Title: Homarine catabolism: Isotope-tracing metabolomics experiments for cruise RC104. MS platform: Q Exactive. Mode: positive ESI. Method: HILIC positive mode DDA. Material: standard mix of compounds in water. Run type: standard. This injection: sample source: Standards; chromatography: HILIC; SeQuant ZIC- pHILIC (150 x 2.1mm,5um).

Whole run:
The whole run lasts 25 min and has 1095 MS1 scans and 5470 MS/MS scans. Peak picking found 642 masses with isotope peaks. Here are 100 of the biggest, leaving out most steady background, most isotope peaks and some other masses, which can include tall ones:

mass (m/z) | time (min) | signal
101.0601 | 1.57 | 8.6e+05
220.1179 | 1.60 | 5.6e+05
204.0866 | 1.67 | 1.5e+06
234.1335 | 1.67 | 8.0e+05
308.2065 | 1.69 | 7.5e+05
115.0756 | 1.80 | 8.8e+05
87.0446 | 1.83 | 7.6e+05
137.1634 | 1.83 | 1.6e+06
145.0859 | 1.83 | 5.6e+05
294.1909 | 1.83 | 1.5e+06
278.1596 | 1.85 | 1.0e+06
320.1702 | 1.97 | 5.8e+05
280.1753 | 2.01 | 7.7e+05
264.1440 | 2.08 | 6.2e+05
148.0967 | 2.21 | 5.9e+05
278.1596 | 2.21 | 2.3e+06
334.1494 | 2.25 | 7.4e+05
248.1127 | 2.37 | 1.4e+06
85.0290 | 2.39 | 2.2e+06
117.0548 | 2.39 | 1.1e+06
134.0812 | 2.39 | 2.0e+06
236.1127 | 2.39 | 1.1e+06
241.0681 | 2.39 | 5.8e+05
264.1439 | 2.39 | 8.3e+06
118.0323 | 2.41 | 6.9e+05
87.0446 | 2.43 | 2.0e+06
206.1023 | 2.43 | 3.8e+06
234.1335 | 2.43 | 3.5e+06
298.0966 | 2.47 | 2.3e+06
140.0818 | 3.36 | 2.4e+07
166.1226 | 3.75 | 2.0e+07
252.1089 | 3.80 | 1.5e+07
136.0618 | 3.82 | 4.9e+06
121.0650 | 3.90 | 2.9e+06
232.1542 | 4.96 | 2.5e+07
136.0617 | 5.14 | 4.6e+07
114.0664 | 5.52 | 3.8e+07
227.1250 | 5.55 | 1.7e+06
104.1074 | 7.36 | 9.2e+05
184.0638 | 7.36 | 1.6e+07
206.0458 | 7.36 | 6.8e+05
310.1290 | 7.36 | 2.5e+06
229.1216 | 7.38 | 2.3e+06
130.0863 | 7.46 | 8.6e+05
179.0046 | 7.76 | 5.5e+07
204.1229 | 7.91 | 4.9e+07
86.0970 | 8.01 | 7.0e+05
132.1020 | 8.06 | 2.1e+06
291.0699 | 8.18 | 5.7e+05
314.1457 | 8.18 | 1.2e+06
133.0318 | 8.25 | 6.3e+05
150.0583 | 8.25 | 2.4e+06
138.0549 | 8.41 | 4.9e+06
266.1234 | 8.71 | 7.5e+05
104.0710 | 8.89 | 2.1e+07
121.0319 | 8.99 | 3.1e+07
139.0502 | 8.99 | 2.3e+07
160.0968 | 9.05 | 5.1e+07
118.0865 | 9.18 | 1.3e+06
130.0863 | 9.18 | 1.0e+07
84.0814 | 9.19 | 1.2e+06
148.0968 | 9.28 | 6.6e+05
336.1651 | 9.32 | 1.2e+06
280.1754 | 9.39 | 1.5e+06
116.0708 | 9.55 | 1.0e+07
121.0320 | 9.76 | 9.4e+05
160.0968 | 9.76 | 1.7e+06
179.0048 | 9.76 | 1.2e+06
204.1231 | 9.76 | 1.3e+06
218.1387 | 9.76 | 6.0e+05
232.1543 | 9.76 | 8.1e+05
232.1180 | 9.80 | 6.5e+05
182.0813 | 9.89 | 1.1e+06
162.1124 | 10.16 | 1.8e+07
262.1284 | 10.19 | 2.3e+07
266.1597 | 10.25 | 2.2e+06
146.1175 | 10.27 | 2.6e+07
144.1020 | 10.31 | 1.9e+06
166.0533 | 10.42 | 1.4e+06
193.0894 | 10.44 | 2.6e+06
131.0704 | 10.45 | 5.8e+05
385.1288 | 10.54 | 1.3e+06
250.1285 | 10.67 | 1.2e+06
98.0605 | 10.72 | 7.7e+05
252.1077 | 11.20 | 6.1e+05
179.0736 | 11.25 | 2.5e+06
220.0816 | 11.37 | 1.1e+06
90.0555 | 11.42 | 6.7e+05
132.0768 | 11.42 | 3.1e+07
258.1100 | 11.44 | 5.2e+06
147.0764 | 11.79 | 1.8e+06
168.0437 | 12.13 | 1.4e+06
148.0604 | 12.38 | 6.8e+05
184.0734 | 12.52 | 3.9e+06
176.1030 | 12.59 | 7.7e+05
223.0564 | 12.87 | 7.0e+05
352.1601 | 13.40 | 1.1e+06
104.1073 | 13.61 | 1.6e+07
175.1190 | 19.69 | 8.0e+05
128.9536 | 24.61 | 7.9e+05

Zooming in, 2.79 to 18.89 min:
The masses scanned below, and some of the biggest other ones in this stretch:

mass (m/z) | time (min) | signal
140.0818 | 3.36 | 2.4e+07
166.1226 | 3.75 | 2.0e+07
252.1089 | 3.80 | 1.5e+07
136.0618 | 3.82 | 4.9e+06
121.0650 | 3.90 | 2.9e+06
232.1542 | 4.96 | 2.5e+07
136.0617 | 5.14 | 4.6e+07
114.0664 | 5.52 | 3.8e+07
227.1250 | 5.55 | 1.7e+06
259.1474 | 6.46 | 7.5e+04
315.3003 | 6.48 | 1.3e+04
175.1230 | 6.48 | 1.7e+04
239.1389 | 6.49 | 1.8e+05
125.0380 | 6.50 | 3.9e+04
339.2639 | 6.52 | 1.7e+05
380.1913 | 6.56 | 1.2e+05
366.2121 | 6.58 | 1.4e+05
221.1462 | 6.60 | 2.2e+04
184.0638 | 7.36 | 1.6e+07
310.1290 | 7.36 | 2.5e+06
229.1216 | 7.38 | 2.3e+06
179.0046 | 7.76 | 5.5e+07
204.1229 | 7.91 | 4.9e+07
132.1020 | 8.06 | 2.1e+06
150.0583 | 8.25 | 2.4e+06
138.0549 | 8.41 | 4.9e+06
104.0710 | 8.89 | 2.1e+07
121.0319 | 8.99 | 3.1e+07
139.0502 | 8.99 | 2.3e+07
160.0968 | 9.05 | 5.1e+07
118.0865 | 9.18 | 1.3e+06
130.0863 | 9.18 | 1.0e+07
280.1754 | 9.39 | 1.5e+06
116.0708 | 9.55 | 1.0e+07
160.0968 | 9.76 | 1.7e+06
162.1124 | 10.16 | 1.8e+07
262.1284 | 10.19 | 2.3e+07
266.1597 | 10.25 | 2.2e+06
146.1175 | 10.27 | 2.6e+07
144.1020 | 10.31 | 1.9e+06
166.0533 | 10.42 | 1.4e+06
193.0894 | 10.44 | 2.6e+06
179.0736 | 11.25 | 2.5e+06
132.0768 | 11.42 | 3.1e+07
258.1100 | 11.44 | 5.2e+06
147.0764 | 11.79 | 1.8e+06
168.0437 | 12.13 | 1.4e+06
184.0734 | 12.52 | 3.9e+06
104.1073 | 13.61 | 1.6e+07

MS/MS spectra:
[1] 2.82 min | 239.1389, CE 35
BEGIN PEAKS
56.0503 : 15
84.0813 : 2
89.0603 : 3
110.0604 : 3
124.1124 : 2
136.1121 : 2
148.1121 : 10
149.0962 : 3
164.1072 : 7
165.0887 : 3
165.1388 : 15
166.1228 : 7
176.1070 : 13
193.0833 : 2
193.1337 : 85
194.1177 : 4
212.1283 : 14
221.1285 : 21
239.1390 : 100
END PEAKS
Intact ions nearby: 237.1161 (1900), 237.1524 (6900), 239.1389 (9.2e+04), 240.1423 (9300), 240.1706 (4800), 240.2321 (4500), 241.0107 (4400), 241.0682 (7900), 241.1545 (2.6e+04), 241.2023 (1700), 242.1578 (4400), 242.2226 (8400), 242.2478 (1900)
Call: Composition C12H19N2O3+; not identified further.
Assigned peaks: 239.1390 C12H19N2O3+ (precursor); 221.1285 C12H17N2O2+ (loss of H2O); 212.1283 C11H18NO3+ (loss of HCN); 194.1177 C11H16NO2+ (loss of CH3NO); 193.1337 C11H17N2O+ (loss of CH2O2); 176.1070 C11H14NO+ (loss of CH5NO2); 166.1228 C10H16NO+ (loss of C2H3NO2); 165.1388 C10H17N2+ (loss of C2H2O3); 164.1072 C10H14NO+ (loss of C2H5NO2); 148.1121 C10H14N+ (loss of C2H5NO3); 56.0503 C3H6N+

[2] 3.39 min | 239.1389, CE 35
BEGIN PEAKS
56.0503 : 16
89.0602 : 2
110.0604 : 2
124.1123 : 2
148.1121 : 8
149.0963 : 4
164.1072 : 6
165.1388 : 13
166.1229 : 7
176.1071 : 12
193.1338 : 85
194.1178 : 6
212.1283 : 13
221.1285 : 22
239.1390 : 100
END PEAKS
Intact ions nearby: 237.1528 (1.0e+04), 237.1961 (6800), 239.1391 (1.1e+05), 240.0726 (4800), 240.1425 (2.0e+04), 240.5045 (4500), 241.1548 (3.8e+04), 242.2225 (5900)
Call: Composition C12H19N2O3+; not identified further.
Assigned peaks: 239.1390 C12H19N2O3+ (precursor); 221.1285 C12H17N2O2+ (loss of H2O); 212.1283 C11H18NO3+ (loss of HCN); 194.1178 C11H16NO2+ (loss of CH3NO); 193.1338 C11H17N2O+ (loss of CH2O2); 176.1071 C11H14NO+ (loss of CH5NO2); 166.1229 C10H16NO+ (loss of C2H3NO2); 165.1388 C10H17N2+ (loss of C2H2O3); 164.1072 C10H14NO+ (loss of C2H5NO2); 149.0963 C10H13O+ (loss of C2H6N2O2); 148.1121 C10H14N+ (loss of C2H5NO3); 56.0503 C3H6N+

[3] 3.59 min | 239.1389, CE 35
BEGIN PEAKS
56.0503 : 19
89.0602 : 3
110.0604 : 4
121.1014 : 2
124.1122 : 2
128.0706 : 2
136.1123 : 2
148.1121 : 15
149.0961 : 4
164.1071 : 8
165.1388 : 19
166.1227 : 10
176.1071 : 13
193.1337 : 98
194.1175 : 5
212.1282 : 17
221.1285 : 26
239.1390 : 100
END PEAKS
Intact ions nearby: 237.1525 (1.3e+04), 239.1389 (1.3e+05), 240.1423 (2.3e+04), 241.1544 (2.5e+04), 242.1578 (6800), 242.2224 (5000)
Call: Composition C12H19N2O3+; not identified further. Likely class: Carboxylic acids and derivatives.
Assigned peaks: 239.1390 C12H19N2O3+ (precursor); 221.1285 C12H17N2O2+ (loss of H2O); 212.1282 C11H18NO3+ (loss of HCN); 194.1175 C11H16NO2+ (loss of CH3NO); 193.1337 C11H17N2O+ (loss of CH2O2); 176.1071 C11H14NO+ (loss of CH5NO2); 166.1227 C10H16NO+ (loss of C2H3NO2); 165.1388 C10H17N2+ (loss of C2H2O3); 164.1071 C10H14NO+ (loss of C2H5NO2); 148.1121 C10H14N+ (loss of C2H5NO3); 110.0604 C6H8NO+; 56.0503 C3H6N+

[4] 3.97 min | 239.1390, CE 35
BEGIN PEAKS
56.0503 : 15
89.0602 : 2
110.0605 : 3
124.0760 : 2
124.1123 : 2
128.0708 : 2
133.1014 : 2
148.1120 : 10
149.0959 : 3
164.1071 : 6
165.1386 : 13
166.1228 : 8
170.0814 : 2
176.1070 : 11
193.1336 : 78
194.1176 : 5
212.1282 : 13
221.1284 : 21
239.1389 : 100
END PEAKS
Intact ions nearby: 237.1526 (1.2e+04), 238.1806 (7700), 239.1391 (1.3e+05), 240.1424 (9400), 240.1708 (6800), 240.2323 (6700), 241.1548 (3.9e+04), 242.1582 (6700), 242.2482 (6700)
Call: Composition C12H19N2O3+; not identified further. Likely class: Carboxylic acids and derivatives.
Assigned peaks: 239.1389 C12H19N2O3+ (precursor); 221.1284 C12H17N2O2+ (loss of H2O); 212.1282 C11H18NO3+ (loss of HCN); 194.1176 C11H16NO2+ (loss of CH3NO); 193.1336 C11H17N2O+ (loss of CH2O2); 176.1070 C11H14NO+ (loss of CH5NO2); 166.1228 C10H16NO+ (loss of C2H3NO2); 165.1386 C10H17N2+ (loss of C2H2O3); 164.1071 C10H14NO+ (loss of C2H5NO2); 149.0959 C10H13O+ (loss of C2H6N2O2); 148.1120 C10H14N+ (loss of C2H5NO3); 110.0605 C6H8NO+; 56.0503 C3H6N+

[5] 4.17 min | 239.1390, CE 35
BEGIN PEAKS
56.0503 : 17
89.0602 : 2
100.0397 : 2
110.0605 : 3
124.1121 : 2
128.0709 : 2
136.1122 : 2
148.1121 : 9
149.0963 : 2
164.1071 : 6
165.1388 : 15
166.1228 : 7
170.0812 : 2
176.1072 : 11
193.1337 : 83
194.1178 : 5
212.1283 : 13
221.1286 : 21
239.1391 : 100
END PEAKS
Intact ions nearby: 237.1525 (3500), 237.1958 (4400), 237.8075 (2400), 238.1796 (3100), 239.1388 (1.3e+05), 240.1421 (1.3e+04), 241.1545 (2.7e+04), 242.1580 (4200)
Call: Composition C12H19N2O3+; not identified further.
Assigned peaks: 239.1391 C12H19N2O3+ (precursor); 221.1286 C12H17N2O2+ (loss of H2O); 212.1283 C11H18NO3+ (loss of HCN); 194.1178 C11H16NO2+ (loss of CH3NO); 193.1337 C11H17N2O+ (loss of CH2O2); 176.1072 C11H14NO+ (loss of CH5NO2); 166.1228 C10H16NO+ (loss of C2H3NO2); 165.1388 C10H17N2+ (loss of C2H2O3); 164.1071 C10H14NO+ (loss of C2H5NO2); 148.1121 C10H14N+ (loss of C2H5NO3); 56.0503 C3H6N+

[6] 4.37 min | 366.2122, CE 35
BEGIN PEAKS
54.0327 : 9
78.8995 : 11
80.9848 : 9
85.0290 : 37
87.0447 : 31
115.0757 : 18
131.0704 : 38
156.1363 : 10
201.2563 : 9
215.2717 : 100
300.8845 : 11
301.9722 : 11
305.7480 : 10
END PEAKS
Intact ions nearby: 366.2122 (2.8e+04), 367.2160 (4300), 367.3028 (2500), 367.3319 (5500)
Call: Composition C16H32NO8+; not identified further. A better scan would help confirm this.

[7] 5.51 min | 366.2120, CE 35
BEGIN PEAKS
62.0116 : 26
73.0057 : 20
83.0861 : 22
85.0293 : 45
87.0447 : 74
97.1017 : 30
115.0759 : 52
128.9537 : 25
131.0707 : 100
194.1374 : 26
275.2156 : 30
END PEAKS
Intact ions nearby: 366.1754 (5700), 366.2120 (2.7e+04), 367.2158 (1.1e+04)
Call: C16H32NO8+; most likely C16H28O8 as [M+NH4]+. No structure assigned.
Assigned peaks: 131.0707 C6H11O3+; 115.0759 C6H11O2+; 97.1017 C7H13+; 87.0447 C4H7O2+; 85.0293 C4H5O2+; 83.0861 C6H11+

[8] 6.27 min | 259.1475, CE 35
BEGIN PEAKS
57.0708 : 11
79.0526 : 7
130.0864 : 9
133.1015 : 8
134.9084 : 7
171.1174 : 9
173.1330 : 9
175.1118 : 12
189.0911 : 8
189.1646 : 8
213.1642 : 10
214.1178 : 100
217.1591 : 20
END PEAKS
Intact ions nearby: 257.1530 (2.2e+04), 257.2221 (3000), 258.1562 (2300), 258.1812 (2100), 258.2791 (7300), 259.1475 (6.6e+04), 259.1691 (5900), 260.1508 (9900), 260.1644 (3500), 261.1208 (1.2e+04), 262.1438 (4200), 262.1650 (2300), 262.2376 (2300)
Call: By mass alone: 171.1174 C13H15+, 133.1015 C10H13+, 130.0864 C6H12NO2+. Formula: undetermined. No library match.

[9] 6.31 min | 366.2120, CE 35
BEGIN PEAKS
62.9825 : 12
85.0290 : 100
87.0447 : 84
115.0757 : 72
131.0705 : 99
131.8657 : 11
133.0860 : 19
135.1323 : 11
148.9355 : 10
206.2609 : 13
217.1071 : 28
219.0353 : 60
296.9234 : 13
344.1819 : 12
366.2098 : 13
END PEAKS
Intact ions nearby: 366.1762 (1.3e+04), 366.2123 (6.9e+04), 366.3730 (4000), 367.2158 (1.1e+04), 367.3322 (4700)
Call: C16H32NO8+; most likely C16H28O8 as [M+NH4]+. No structure assigned.
Assigned peaks: 366.2098 C16H32NO8+ (precursor); 217.1071 C10H17O5+; 133.0860 C6H13O3+; 131.0705 C6H11O3+; 115.0757 C6H11O2+; 87.0447 C4H7O2+; 85.0290 C4H5O2+

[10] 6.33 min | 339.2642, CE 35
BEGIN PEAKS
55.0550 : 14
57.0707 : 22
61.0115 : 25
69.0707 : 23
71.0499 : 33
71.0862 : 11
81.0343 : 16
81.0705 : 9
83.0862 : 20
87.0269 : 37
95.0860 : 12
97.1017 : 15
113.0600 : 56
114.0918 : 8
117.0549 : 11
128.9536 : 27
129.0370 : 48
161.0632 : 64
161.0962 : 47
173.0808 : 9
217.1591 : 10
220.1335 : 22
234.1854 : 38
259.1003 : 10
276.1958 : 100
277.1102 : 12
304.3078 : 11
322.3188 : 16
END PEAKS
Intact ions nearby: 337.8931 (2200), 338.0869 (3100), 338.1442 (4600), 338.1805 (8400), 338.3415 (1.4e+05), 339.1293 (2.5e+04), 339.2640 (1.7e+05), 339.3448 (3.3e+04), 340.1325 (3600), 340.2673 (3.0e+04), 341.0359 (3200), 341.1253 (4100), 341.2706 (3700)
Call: By mass alone: 161.0962 C11H13O+, 117.0549 C5H9O3+, 114.0918 C6H12NO+, 113.0600 C6H9O2+, 97.1017 C7H13+, 95.0860 C7H11+, 83.0862 C6H11+, 81.0705 C6H9+, 71.0862 C5H11+. Formula: undetermined. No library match.

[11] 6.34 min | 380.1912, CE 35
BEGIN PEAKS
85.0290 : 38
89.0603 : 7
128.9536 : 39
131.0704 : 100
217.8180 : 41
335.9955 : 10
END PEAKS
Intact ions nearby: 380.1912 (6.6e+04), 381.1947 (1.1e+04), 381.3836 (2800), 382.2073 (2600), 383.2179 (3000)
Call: By mass alone: 131.0704 C6H11O3+, 89.0603 C4H9O2+, 85.0290 C4H5O2+. Formula: undetermined. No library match.

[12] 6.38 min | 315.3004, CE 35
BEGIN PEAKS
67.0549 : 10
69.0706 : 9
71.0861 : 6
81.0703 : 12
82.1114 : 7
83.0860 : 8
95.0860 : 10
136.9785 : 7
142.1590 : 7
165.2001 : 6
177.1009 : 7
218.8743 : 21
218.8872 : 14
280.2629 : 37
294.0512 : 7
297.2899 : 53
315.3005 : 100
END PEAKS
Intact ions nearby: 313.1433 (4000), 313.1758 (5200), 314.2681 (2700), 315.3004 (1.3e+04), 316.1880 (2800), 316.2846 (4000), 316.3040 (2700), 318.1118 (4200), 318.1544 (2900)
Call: Composition C18H39N2O2+; not identified further.

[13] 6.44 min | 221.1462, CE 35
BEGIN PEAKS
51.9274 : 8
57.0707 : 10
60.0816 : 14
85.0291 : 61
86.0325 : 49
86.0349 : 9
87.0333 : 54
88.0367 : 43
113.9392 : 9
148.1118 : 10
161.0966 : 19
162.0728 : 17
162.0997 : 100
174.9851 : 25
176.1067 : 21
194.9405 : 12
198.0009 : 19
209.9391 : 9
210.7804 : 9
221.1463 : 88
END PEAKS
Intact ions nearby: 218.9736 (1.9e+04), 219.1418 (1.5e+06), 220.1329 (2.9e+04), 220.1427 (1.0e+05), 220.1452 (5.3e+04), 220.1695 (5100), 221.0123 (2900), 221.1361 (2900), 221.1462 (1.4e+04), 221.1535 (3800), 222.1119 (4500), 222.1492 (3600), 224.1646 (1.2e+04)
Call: Mass differences fit C3H9N to 162.0728. Formula: undetermined. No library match.

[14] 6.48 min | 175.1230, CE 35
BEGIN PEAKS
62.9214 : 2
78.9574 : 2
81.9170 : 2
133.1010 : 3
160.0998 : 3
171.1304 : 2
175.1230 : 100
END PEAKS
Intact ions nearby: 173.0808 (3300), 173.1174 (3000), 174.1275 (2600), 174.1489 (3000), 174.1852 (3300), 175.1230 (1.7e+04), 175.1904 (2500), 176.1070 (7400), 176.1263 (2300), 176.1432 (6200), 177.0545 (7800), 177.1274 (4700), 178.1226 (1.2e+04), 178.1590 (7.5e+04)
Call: Tentative composition C11H15N2+. A better scan would help confirm this.

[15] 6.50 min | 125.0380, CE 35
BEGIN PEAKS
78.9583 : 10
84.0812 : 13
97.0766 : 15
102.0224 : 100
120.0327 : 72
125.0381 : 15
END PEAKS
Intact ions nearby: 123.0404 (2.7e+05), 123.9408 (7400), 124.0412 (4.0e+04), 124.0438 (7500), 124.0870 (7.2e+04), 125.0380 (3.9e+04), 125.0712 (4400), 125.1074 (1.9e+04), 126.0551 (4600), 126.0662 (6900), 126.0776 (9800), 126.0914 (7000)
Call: Formula: undetermined. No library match.

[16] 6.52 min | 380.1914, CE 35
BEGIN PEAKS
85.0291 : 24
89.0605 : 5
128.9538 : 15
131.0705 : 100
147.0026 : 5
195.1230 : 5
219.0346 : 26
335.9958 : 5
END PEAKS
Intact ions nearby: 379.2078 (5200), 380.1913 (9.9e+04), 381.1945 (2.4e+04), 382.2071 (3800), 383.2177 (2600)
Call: Likely O=C(O)CCCCC(=O)OCCOCCOC(=O)CCCCC(=O)O (C16H26O9, [M+NH4]+). Likely class: Carboxylic acids and derivatives. A better scan would help confirm this.
Assigned peaks: 195.1230 C8H19O5+; 131.0705 C6H11O3+ from *C(=O)CCCCC(=O)O; 89.0605 C4H9O2+ from *CCCC(=O)O; 85.0291 C4H5O2+
Chance of each structure for C16H26O9 [M+NH4]+: 0.74 O=C(O)CCCCC(=O)OCCOCCOC(=O)CCCCC(=O)O; 0.26 not listed

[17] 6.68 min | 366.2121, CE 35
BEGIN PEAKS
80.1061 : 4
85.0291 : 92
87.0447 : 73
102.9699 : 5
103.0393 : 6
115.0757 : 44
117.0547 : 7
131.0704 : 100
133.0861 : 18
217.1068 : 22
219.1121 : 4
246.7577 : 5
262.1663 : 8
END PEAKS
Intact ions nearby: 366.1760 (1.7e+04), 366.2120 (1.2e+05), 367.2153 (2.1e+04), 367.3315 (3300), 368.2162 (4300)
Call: C16H32NO8+; most likely C16H28O8 as [M+NH4]+. No structure assigned.
Assigned peaks: 262.1663 C12H24NO5+; 217.1068 C10H17O5+; 133.0861 C6H13O3+; 131.0704 C6H11O3+; 117.0547 C5H9O3+; 115.0757 C6H11O2+; 103.0393 C4H7O3+; 87.0447 C4H7O2+; 85.0291 C4H5O2+

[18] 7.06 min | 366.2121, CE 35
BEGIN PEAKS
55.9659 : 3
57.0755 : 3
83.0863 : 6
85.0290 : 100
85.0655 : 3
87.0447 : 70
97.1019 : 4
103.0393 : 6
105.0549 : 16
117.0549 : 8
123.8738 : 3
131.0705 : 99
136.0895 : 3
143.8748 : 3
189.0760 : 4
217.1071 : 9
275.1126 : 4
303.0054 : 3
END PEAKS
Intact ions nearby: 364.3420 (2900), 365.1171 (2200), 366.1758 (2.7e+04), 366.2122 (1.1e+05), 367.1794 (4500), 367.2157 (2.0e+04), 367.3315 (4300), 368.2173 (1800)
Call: C16H32NO8+; most likely C16H28O8 as [M+NH4]+. No structure assigned.
Assigned peaks: 217.1071 C10H17O5+; 131.0705 C6H11O3+; 117.0549 C5H9O3+; 105.0549 C4H9O3+; 103.0393 C4H7O3+; 87.0447 C4H7O2+; 85.0290 C4H5O2+; 83.0863 C6H11+

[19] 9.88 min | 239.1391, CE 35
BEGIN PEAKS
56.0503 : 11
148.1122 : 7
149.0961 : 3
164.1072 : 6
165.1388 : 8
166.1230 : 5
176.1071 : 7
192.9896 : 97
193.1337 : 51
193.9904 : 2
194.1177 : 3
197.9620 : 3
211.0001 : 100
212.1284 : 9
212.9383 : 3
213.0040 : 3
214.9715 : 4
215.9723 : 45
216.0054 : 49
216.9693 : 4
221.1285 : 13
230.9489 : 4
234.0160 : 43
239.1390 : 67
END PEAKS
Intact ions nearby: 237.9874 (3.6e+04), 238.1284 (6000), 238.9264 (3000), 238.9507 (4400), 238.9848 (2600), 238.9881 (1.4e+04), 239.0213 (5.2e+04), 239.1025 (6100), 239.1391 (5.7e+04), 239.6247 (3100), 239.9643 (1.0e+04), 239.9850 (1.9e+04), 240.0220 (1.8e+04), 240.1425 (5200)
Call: Composition C12H19N2O3+; not identified further. A better scan would help confirm this. Some main peaks are unassigned, so the spectrum may be mixed. The spectrum may be mixed.

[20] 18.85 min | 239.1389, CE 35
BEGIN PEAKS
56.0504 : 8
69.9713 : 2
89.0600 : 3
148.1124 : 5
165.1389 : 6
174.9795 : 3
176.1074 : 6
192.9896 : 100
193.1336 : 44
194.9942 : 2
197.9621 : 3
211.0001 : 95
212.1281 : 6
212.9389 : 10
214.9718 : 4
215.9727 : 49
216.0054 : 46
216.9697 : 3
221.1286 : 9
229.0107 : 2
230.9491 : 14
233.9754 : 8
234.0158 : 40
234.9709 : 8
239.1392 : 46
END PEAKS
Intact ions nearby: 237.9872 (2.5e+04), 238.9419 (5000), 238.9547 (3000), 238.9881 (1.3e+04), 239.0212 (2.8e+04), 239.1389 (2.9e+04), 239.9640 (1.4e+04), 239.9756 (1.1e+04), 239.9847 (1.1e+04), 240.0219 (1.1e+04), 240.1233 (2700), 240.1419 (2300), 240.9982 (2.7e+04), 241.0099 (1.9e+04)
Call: Composition C12H19N2O3+; not identified further. A better scan would help confirm this. Some main peaks are unassigned, so the spectrum may be mixed. The spectrum may be mixed.

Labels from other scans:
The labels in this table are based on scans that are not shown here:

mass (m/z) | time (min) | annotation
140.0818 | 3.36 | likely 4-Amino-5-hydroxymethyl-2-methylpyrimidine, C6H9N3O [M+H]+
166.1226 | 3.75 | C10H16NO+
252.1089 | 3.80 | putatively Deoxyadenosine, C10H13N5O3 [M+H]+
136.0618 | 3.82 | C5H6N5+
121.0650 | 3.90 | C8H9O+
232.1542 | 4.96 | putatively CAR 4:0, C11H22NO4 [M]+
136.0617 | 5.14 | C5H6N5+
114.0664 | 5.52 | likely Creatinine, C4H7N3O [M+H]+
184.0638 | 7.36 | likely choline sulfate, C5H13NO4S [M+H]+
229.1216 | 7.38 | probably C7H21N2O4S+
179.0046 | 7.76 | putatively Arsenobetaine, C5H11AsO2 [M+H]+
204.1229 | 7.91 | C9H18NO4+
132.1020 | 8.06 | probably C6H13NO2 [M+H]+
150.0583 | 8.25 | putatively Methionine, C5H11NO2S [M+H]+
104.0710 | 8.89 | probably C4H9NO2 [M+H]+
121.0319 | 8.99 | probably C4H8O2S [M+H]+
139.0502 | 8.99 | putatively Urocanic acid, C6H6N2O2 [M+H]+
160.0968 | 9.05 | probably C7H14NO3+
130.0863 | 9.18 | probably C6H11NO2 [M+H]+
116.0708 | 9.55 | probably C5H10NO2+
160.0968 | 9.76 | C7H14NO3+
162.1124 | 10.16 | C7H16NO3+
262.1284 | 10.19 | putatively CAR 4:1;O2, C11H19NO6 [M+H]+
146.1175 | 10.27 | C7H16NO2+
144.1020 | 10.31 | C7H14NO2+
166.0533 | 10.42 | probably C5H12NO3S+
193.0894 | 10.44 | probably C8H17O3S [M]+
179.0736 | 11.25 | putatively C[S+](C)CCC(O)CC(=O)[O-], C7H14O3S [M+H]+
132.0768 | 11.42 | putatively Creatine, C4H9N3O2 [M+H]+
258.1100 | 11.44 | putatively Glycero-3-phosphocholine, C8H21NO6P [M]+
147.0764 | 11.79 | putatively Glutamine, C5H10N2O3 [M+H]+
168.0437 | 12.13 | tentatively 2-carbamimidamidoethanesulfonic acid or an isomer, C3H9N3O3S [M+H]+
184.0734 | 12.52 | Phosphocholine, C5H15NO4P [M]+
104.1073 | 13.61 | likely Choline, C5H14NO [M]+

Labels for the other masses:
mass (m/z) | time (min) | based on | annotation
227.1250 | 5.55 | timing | probably [2M+H]+ of the molecule that gives 114.0664 (likely Creatinine)
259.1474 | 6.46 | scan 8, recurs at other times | unknown (perhaps background, or a peak's tail)
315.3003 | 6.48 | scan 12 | probably C18H39N2O2+
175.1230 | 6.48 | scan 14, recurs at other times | tentatively C11H15N2+ (perhaps background, or a peak's tail)
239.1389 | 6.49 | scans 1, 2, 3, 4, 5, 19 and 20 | C12H19N2O3+
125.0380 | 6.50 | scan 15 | unknown
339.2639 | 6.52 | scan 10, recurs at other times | unknown (perhaps background, or a peak's tail)
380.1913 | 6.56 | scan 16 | likely O=C(O)CCCCC(=O)OCCOCCOC(=O)CCCCC(=O)O, C16H26O9 [M+NH4]+, usually a lab contaminant
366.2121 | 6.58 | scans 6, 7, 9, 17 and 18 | probably C16H28O8 [M+NH4]+
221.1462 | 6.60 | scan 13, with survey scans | probably an isotope peak of 218.1385
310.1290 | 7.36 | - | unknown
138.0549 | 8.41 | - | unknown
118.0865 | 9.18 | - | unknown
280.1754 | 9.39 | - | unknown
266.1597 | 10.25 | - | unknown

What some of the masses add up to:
- At 5.52 min, 2 masses probably come from one molecule, likely Creatinine (C4H7N3O): 114.0664 [M+H]+ and 227.1250 [2M+H]+.